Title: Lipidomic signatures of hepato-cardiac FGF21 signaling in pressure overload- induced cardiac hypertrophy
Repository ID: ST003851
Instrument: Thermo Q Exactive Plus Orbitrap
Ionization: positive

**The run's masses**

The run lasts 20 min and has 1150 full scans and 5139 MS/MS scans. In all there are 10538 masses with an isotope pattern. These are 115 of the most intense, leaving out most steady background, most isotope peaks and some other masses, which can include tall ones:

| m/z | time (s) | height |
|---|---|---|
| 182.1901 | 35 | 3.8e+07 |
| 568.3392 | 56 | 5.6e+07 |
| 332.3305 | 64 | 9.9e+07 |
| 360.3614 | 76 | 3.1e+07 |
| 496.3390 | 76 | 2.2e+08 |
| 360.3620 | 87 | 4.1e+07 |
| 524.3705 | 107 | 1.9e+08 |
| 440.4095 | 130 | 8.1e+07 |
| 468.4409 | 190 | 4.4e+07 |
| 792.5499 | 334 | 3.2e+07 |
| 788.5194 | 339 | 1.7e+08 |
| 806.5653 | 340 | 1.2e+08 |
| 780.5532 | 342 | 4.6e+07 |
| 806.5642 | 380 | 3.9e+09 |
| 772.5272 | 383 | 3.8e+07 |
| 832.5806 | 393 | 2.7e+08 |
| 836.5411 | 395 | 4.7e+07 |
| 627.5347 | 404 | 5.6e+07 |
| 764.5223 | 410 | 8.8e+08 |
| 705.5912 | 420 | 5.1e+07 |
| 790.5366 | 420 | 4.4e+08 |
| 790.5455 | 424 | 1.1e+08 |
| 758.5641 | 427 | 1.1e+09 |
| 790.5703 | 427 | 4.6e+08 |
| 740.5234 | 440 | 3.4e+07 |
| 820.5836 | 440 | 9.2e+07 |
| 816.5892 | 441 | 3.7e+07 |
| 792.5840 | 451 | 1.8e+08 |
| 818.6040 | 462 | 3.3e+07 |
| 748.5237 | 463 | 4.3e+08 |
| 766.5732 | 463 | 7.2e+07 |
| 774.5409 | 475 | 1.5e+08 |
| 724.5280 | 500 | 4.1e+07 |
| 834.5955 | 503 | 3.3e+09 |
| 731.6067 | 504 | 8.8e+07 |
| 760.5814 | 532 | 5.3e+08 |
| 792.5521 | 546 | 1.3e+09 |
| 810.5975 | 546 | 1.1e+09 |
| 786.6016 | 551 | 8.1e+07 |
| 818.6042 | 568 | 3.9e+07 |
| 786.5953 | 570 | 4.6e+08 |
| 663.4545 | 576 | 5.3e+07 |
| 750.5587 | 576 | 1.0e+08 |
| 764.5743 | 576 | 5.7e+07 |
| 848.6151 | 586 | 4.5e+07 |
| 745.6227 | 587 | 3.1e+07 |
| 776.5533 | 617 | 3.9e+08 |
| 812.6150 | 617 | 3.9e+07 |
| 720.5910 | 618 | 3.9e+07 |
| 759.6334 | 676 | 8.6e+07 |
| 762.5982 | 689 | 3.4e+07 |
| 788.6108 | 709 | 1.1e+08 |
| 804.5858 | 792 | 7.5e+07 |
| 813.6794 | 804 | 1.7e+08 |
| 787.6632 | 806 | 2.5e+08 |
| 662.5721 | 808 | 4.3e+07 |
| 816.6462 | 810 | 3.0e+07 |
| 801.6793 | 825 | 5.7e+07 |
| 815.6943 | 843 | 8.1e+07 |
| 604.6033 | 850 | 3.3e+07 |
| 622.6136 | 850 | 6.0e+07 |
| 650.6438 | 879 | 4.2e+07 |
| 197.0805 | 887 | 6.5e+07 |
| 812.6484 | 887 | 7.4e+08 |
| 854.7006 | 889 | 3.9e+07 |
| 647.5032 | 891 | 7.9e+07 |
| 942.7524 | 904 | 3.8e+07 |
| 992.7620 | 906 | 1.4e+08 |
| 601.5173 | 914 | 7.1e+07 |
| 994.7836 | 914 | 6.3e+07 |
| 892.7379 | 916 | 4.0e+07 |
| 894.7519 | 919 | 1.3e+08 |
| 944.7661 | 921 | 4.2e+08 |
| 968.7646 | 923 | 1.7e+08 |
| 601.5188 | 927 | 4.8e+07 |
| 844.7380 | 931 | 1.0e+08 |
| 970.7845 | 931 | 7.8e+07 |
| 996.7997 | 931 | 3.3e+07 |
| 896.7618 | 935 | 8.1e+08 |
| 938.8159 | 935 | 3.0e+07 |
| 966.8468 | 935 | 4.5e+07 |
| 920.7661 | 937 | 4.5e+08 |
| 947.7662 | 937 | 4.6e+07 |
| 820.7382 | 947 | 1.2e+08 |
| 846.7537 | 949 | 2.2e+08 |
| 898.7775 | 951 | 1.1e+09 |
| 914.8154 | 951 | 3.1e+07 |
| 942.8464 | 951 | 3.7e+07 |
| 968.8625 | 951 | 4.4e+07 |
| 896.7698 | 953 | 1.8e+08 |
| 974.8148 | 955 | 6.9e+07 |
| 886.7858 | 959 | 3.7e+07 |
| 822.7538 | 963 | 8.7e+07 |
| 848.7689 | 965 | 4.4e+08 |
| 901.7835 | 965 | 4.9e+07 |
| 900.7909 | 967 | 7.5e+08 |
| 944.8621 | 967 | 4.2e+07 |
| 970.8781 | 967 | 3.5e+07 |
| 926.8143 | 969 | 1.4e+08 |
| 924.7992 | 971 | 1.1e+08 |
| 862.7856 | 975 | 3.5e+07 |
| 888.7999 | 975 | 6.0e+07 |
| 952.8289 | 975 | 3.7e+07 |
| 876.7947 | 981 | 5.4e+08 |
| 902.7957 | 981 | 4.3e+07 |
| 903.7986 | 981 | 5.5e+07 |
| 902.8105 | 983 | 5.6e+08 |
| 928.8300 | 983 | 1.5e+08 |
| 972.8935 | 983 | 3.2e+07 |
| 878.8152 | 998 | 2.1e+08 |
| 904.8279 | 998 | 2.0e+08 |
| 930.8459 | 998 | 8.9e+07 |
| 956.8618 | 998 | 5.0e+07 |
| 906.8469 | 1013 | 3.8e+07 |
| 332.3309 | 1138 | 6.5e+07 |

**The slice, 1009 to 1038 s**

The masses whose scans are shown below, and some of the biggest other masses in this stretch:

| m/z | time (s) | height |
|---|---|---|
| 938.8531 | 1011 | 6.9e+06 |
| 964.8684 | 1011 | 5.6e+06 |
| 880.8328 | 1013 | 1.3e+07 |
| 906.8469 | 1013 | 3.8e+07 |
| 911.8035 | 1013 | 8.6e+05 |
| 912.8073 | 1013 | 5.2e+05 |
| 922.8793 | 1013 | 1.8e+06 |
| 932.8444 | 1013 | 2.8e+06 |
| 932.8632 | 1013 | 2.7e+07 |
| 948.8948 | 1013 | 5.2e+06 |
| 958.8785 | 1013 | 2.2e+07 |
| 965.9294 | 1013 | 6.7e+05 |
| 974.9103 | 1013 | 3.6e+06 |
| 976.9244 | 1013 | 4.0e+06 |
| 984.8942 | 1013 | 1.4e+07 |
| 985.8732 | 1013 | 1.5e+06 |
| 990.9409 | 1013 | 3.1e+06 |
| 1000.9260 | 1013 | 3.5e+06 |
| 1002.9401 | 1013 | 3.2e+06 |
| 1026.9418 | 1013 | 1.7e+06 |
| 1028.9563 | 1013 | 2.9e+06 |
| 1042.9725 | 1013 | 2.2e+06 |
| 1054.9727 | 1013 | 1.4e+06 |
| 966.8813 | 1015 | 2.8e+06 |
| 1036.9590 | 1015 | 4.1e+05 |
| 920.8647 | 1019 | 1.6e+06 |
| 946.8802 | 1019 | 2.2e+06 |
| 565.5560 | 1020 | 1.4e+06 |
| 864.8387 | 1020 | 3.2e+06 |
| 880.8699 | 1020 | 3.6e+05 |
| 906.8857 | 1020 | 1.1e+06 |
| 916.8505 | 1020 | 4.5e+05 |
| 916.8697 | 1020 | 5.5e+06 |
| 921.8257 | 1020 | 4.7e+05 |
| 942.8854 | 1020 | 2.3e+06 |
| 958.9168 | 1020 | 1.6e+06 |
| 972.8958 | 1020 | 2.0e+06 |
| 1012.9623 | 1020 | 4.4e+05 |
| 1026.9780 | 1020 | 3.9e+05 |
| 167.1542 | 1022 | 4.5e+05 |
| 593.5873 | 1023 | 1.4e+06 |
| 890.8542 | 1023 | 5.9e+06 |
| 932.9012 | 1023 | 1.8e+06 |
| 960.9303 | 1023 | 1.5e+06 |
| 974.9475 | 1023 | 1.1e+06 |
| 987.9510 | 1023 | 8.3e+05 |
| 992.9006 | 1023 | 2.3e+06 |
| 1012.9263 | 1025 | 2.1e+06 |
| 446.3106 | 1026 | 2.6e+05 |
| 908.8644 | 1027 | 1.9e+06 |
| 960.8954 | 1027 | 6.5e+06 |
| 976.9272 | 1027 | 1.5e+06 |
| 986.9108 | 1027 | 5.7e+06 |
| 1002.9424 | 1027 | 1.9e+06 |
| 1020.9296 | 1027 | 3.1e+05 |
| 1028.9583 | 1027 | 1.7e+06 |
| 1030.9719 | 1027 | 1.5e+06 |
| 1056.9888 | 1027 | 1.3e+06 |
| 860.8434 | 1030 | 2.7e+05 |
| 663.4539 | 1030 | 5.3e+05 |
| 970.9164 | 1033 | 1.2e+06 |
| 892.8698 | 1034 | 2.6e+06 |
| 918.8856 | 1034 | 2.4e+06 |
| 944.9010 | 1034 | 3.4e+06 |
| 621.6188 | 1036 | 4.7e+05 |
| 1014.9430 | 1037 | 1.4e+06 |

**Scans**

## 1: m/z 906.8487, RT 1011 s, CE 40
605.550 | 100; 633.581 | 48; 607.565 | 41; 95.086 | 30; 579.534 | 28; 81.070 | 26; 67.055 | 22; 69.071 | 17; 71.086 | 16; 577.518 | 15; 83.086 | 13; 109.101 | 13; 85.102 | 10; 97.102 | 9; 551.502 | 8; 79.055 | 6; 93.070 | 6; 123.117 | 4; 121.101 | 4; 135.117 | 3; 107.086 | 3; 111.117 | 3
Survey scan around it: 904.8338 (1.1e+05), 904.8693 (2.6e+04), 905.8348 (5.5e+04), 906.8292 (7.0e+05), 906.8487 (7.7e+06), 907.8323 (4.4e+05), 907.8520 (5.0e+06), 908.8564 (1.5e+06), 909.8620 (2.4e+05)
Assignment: [M+NH4]+ of TG 54:1, C57H108O6 (rule-based lipid annotation). Only the total of carbons and double bonds is known.

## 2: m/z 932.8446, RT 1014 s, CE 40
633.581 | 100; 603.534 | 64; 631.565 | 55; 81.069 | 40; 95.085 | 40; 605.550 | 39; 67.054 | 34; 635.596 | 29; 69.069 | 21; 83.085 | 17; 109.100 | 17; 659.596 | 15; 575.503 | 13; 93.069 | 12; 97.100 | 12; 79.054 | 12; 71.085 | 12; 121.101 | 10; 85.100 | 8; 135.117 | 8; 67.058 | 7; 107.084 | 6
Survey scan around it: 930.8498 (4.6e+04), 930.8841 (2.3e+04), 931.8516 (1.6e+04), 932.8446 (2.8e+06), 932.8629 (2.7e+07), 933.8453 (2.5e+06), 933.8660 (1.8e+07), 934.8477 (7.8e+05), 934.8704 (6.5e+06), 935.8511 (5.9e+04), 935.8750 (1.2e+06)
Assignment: Low-mass fragments fit 83.085 C6H11+, 81.069 C6H9+, 79.054 C6H7+, 69.069 C5H9+, 67.054 C5H7+. The spectrum may be mixed.

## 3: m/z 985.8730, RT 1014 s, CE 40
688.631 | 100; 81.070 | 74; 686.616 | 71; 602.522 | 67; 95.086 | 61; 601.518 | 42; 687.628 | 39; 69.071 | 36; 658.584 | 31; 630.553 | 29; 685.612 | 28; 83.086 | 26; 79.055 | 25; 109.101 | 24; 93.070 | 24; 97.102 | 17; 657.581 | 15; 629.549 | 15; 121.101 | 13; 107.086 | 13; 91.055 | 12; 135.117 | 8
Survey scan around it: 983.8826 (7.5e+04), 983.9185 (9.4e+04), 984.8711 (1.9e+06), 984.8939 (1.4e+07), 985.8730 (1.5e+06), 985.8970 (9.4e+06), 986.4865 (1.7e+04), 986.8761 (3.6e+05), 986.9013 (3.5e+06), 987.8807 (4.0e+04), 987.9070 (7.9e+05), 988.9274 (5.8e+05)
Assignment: Low-mass fragments fit 95.086 C7H11+, 83.086 C6H11+, 81.070 C6H9+, 79.055 C6H7+, 69.071 C5H9+. The spectrum may be mixed.

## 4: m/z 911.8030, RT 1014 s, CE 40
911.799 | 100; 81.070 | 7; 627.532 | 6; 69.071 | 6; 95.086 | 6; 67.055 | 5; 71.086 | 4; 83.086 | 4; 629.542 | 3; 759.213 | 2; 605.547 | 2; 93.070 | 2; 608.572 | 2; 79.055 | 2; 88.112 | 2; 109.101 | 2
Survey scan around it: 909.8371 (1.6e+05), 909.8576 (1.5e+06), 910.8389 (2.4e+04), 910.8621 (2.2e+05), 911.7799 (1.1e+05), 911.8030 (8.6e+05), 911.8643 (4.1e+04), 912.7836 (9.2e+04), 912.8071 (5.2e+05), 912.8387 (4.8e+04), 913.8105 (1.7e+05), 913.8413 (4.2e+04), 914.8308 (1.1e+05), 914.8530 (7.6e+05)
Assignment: Comes out with scan 1, and the two masses fit one molecule, C57H108O6, as [M+NH4]+ there and [M+Na]+ here. Without that clue: Low-mass fragments fit 95.086 C7H11+, 81.070 C6H9+, 71.086 C5H11+, 69.071 C5H9+, 67.055 C5H7+.

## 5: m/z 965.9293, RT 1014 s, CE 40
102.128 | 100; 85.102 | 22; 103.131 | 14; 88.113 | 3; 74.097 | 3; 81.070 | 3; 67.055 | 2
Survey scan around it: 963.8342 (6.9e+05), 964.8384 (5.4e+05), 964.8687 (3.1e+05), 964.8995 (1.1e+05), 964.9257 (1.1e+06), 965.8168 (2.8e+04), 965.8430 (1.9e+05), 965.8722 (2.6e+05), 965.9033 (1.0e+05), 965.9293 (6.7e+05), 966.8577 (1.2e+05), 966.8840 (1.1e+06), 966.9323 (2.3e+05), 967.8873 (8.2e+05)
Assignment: Low-mass fragments fit 102.128 C6H16N+, 85.102 C6H13+.

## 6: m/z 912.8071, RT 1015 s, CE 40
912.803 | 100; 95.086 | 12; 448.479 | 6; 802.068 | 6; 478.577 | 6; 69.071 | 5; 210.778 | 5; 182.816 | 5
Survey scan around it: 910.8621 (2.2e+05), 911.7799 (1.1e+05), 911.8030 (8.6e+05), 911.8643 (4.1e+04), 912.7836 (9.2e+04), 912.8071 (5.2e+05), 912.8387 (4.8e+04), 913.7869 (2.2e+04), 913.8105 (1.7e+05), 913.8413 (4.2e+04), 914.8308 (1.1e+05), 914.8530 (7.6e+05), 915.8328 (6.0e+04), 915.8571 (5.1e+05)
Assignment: Best ion formula, uncertain: C57H108NaO6+. The selected precursor is its M+1 isotope peak.

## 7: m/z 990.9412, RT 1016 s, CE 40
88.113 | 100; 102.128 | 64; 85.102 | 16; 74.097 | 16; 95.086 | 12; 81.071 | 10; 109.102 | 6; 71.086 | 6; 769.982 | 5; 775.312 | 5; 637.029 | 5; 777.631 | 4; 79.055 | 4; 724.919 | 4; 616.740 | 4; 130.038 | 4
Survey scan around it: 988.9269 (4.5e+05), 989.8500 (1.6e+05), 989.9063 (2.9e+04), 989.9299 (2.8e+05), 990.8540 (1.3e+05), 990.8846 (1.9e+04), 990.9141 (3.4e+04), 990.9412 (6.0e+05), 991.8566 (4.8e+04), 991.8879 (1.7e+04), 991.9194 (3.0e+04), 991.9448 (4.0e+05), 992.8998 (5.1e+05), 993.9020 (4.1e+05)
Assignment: Best ion formula, uncertain: C63H124NO6+. A better scan would help confirm this. Confidence 0.82.

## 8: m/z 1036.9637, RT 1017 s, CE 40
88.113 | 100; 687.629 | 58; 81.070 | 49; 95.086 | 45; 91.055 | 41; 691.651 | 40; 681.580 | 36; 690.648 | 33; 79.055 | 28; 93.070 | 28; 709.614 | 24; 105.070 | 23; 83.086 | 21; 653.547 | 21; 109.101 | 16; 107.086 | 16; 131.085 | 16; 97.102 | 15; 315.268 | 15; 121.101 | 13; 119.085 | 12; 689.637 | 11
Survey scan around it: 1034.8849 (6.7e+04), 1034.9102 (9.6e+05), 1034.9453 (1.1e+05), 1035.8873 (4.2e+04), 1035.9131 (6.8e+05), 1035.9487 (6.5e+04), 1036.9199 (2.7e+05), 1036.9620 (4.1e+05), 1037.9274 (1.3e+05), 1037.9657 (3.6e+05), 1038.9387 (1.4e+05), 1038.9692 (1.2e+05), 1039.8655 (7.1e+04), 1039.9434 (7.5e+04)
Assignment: Best ion formula, uncertain: C68H126NO5+. Another ion of the same compound would help confirm this. Confidence 0.76.

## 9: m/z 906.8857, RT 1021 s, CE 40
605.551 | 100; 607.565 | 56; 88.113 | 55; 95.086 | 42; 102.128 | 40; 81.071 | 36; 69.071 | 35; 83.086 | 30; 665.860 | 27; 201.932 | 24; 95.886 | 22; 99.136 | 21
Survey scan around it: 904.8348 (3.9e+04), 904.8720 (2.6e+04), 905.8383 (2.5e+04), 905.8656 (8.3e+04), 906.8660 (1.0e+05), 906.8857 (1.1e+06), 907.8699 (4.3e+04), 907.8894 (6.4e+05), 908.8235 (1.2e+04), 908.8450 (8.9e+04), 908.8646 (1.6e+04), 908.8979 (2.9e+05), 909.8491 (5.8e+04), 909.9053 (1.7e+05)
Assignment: Low-mass fragments fit 102.128 C6H16N+, 95.086 C7H11+, 88.113 C5H14N+, 81.071 C6H9+, 69.071 C5H9+.

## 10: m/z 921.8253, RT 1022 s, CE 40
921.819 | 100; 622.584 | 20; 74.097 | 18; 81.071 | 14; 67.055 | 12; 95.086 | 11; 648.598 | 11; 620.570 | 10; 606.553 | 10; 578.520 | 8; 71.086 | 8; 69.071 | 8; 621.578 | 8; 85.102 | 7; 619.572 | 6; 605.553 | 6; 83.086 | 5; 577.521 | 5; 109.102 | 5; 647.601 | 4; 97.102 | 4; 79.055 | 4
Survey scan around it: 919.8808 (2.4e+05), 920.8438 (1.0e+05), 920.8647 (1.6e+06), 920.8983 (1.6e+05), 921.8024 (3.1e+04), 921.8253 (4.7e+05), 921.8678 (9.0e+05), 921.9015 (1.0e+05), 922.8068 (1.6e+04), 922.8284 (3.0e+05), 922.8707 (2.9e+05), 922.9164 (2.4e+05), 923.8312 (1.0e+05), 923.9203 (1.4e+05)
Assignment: Low-mass fragments fit 95.086 C7H11+, 81.071 C6H9+, 74.097 C4H12N+, 71.086 C5H11+, 67.055 C5H7+. The spectrum may be mixed.

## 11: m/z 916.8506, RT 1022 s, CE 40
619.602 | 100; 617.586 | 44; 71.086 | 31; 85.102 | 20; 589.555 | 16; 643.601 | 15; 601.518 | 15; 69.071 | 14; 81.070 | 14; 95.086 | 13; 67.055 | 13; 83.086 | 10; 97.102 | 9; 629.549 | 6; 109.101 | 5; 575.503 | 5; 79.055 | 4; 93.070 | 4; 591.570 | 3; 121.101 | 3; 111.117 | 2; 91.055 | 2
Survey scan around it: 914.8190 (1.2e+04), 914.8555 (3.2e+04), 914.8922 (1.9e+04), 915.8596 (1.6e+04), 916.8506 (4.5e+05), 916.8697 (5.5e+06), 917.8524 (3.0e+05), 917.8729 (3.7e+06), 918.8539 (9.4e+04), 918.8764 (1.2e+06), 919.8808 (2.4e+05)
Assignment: Low-mass fragments fit 95.086 C7H11+, 85.102 C6H13+, 81.070 C6H9+, 71.086 C5H11+, 69.071 C5H9+. The spectrum may be mixed.

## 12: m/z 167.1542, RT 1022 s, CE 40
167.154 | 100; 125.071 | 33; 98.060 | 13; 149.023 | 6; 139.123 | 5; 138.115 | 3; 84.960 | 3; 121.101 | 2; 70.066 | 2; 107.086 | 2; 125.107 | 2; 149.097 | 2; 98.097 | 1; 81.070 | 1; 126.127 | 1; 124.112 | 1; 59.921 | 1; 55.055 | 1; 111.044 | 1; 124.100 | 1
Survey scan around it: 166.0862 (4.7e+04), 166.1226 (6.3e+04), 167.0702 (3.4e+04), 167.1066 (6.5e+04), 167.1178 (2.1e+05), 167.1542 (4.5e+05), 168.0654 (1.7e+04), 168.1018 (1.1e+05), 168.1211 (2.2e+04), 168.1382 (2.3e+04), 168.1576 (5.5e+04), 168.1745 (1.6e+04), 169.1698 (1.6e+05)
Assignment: Mass differences fit C2H4 to 139.123. Best ion formula, uncertain: C10H19N2+.

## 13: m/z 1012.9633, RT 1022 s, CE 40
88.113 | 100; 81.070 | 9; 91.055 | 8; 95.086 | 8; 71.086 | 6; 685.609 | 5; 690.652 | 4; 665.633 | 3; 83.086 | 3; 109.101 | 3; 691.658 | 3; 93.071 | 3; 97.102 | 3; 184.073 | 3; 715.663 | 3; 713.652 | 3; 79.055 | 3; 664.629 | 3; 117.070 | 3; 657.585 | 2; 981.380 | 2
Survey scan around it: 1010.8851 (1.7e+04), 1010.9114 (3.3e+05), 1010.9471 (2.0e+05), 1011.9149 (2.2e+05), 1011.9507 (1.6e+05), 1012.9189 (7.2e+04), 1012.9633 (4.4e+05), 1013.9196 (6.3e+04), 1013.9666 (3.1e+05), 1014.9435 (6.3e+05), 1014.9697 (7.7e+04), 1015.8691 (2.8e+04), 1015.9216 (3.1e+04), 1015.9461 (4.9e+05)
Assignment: Best ion formula, uncertain: C66H126NO5+. Another ion of the same compound would help confirm this. Confidence 0.58.

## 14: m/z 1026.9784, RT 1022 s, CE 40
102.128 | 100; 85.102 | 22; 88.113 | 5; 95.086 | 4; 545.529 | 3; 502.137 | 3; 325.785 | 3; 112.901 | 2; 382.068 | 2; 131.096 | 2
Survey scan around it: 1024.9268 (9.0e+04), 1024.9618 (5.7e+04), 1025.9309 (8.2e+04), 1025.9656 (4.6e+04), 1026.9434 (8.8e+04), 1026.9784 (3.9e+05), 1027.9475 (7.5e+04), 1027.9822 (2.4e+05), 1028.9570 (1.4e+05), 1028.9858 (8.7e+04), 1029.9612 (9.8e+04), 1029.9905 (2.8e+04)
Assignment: Best ion formula, uncertain: C67H128NO5+. Another ion of the same compound would help confirm this. Confidence 0.55.

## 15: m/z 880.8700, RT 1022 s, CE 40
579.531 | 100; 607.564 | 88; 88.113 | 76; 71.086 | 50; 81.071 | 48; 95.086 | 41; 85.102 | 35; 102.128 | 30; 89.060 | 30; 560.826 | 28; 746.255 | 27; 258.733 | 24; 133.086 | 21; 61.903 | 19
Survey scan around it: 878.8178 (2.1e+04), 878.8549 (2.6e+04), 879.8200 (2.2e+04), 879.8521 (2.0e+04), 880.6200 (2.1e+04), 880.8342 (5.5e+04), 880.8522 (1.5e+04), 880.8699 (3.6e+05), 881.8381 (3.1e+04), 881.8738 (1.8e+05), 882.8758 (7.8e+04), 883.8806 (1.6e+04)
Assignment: The ion is C56H114NO5+. A better scan would help confirm this. Confidence 0.93.

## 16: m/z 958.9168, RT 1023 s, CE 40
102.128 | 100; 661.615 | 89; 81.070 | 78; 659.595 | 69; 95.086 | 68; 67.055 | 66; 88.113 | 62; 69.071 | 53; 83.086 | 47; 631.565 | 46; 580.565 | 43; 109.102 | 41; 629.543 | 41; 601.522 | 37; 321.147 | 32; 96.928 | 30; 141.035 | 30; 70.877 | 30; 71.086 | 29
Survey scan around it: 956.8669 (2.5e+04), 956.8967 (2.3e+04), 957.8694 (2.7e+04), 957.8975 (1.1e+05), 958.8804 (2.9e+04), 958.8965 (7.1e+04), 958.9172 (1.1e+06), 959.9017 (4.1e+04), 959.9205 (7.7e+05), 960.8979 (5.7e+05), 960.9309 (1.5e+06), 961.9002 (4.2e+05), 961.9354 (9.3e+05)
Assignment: Best ion formula, uncertain: C62H120NO5+. Another ion of the same compound would help confirm this. Confidence 0.50.

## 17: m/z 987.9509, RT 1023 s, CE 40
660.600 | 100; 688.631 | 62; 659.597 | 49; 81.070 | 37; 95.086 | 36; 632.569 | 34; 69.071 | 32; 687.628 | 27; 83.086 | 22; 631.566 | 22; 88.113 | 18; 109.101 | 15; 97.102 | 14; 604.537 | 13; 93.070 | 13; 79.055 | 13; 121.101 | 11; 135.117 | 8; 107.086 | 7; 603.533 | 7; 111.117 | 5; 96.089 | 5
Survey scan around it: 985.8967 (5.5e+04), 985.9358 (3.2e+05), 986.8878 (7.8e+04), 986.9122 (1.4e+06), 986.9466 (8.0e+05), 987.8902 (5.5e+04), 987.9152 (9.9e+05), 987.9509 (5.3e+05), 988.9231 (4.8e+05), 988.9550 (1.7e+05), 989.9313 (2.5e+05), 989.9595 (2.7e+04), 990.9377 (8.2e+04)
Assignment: Low-mass fragments fit 95.086 C7H11+, 88.113 C5H14N+, 83.086 C6H11+, 81.070 C6H9+, 69.071 C5H9+. The spectrum may be mixed.

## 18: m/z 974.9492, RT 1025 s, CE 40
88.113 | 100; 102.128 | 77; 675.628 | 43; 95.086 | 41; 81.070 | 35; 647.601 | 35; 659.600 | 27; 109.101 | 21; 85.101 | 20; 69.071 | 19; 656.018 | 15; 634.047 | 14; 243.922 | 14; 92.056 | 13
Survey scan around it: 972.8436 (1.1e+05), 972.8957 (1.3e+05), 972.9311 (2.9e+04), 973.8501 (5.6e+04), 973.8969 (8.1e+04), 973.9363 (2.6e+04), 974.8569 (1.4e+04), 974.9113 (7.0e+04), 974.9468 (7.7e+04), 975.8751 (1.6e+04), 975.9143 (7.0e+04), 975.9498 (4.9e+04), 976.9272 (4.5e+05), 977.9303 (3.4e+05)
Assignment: Low-mass fragments fit 109.101 C8H13+, 102.128 C6H16N+, 95.086 C7H11+, 88.113 C5H14N+, 81.070 C6H9+. The spectrum may be mixed.

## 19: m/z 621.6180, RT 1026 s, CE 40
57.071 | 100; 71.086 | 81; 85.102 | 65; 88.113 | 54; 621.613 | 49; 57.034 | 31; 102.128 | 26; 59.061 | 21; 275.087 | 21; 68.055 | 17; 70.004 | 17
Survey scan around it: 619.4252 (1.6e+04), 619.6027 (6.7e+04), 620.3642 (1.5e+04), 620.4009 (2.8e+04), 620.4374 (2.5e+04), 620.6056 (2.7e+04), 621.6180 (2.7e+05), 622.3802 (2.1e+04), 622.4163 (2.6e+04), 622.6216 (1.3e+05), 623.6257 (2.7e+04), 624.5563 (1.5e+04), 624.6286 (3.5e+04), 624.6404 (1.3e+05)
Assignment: Low-mass fragments fit 88.113 C5H14N+, 85.102 C6H13+, 71.086 C5H11+, 57.071 C4H9+, 57.034 C3H5O+.

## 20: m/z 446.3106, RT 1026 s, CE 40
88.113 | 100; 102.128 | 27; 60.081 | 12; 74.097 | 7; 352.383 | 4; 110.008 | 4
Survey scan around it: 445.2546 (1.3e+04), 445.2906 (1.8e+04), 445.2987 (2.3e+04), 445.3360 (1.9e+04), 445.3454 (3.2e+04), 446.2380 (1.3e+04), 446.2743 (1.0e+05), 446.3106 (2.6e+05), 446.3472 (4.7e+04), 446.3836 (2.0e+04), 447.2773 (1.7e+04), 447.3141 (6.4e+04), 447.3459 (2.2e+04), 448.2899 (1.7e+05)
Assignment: Low-mass fragments fit 102.128 C6H16N+, 88.113 C5H14N+, 74.097 C4H12N+, 60.081 C3H10N+. Candidate ion formulas, none certain: C23H44NO7+, score 0.84. If right, neutral C23H43NO7, [M+H]+.

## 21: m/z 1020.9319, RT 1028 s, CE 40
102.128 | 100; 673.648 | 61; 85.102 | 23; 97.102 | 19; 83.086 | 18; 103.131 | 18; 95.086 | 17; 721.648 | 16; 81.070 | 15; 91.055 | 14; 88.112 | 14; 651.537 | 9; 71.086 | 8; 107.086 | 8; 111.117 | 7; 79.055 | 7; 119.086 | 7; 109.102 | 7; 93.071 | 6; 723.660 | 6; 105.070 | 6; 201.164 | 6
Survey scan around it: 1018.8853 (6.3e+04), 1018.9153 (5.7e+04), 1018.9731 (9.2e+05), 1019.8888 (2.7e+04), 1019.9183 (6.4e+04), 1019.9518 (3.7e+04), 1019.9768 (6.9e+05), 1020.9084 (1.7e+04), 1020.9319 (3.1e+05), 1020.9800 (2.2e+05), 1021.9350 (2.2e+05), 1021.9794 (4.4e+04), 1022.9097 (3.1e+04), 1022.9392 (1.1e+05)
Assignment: Best ion formula, uncertain: C67H122NO5+. Another ion of the same compound would help confirm this. Confidence 0.89.

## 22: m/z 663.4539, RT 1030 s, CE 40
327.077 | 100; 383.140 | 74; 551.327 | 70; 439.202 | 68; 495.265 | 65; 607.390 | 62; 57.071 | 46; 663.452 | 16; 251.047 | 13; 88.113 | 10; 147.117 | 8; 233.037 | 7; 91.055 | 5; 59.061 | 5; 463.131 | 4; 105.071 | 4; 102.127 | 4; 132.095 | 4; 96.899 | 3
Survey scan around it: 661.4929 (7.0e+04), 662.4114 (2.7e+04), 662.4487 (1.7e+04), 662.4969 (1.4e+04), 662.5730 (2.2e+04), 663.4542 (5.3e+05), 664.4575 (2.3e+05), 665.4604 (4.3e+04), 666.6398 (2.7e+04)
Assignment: Low-mass fragments fit 147.117 C11H15+, 88.113 C5H14N+, 57.071 C4H9+.

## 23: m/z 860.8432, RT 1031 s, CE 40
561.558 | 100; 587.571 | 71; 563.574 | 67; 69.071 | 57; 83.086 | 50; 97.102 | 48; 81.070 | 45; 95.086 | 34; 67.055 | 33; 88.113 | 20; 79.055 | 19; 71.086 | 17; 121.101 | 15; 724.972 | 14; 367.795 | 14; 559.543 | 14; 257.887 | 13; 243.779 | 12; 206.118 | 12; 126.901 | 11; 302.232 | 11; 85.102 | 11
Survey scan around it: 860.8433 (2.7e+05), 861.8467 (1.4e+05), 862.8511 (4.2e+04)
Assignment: Low-mass fragments fit 97.102 C7H13+, 95.086 C7H11+, 83.086 C6H11+, 81.070 C6H9+, 69.071 C5H9+.

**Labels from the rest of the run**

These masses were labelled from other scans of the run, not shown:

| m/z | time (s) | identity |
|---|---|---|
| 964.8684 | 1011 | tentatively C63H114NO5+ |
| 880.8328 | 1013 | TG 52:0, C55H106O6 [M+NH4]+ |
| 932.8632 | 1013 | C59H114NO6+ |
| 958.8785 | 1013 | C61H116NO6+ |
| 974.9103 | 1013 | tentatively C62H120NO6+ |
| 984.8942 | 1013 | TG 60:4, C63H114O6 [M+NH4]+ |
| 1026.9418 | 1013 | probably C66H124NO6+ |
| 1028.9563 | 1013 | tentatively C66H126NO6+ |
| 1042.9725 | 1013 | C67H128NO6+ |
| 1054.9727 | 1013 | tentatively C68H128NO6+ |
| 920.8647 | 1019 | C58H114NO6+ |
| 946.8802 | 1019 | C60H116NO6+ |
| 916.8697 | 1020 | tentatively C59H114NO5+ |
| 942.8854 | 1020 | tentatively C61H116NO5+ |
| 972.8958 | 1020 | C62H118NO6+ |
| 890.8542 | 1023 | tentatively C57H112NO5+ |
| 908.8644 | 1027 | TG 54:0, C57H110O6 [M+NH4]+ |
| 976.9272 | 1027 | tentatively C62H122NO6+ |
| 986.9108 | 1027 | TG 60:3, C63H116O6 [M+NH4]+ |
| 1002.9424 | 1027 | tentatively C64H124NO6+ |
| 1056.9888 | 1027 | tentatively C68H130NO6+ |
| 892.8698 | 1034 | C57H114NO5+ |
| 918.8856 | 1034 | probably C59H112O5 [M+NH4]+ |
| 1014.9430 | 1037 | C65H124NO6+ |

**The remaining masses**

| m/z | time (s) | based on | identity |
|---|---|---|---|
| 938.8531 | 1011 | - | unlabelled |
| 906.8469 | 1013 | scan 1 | TG 54:1, C57H108O6 [M+NH4]+ |
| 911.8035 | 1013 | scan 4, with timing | probably [M+Na]+ of the molecule that gives 906.8469 (TG 54:1) |
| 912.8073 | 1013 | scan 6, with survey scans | probably an isotope peak of 911.8035 |
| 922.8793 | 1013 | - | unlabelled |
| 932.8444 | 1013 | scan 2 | unlabelled |
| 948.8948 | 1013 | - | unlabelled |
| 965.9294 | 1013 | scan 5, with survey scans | probably an isotope peak of 964.9249 |
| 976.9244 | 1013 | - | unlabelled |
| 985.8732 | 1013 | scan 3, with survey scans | probably an isotope peak of 984.8711 |
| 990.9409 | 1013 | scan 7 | tentatively C63H124NO6+ |
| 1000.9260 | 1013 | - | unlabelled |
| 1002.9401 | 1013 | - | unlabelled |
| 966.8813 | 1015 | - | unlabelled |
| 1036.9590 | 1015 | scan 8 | tentatively C68H126NO5+ |
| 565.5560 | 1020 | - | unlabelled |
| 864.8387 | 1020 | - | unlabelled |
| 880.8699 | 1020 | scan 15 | probably C56H114NO5+ |
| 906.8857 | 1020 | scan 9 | unlabelled |
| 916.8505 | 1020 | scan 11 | unlabelled |
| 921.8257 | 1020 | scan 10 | unlabelled |
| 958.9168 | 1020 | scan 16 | tentatively C62H120NO5+ |
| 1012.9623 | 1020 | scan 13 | tentatively C66H126NO5+ |
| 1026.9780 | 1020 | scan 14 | tentatively C67H128NO5+ |
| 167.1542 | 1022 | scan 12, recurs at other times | tentatively C10H19N2+ (perhaps background, or a peak's tail) |
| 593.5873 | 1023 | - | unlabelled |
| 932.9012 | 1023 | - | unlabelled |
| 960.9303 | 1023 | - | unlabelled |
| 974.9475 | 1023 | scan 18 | unlabelled |
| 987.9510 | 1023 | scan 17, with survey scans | probably an isotope peak of 986.9469 |
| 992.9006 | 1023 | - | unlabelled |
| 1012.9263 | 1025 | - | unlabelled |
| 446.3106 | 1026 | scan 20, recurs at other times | unlabelled (perhaps background, or a peak's tail) |
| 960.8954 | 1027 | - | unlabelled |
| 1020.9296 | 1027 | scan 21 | tentatively C67H122NO5+ |
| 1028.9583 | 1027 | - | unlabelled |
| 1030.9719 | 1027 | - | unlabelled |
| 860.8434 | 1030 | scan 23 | unlabelled |
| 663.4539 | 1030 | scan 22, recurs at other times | unlabelled (perhaps background, or a peak's tail) |
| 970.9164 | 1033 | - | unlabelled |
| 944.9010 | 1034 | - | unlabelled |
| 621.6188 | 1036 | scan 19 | unlabelled |

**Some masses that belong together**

- At 1013 s, 2 masses probably come from one molecule, TG 54:1 (C57H108O6): 906.8469 [M+NH4]+ and 911.8035 [M+Na]+.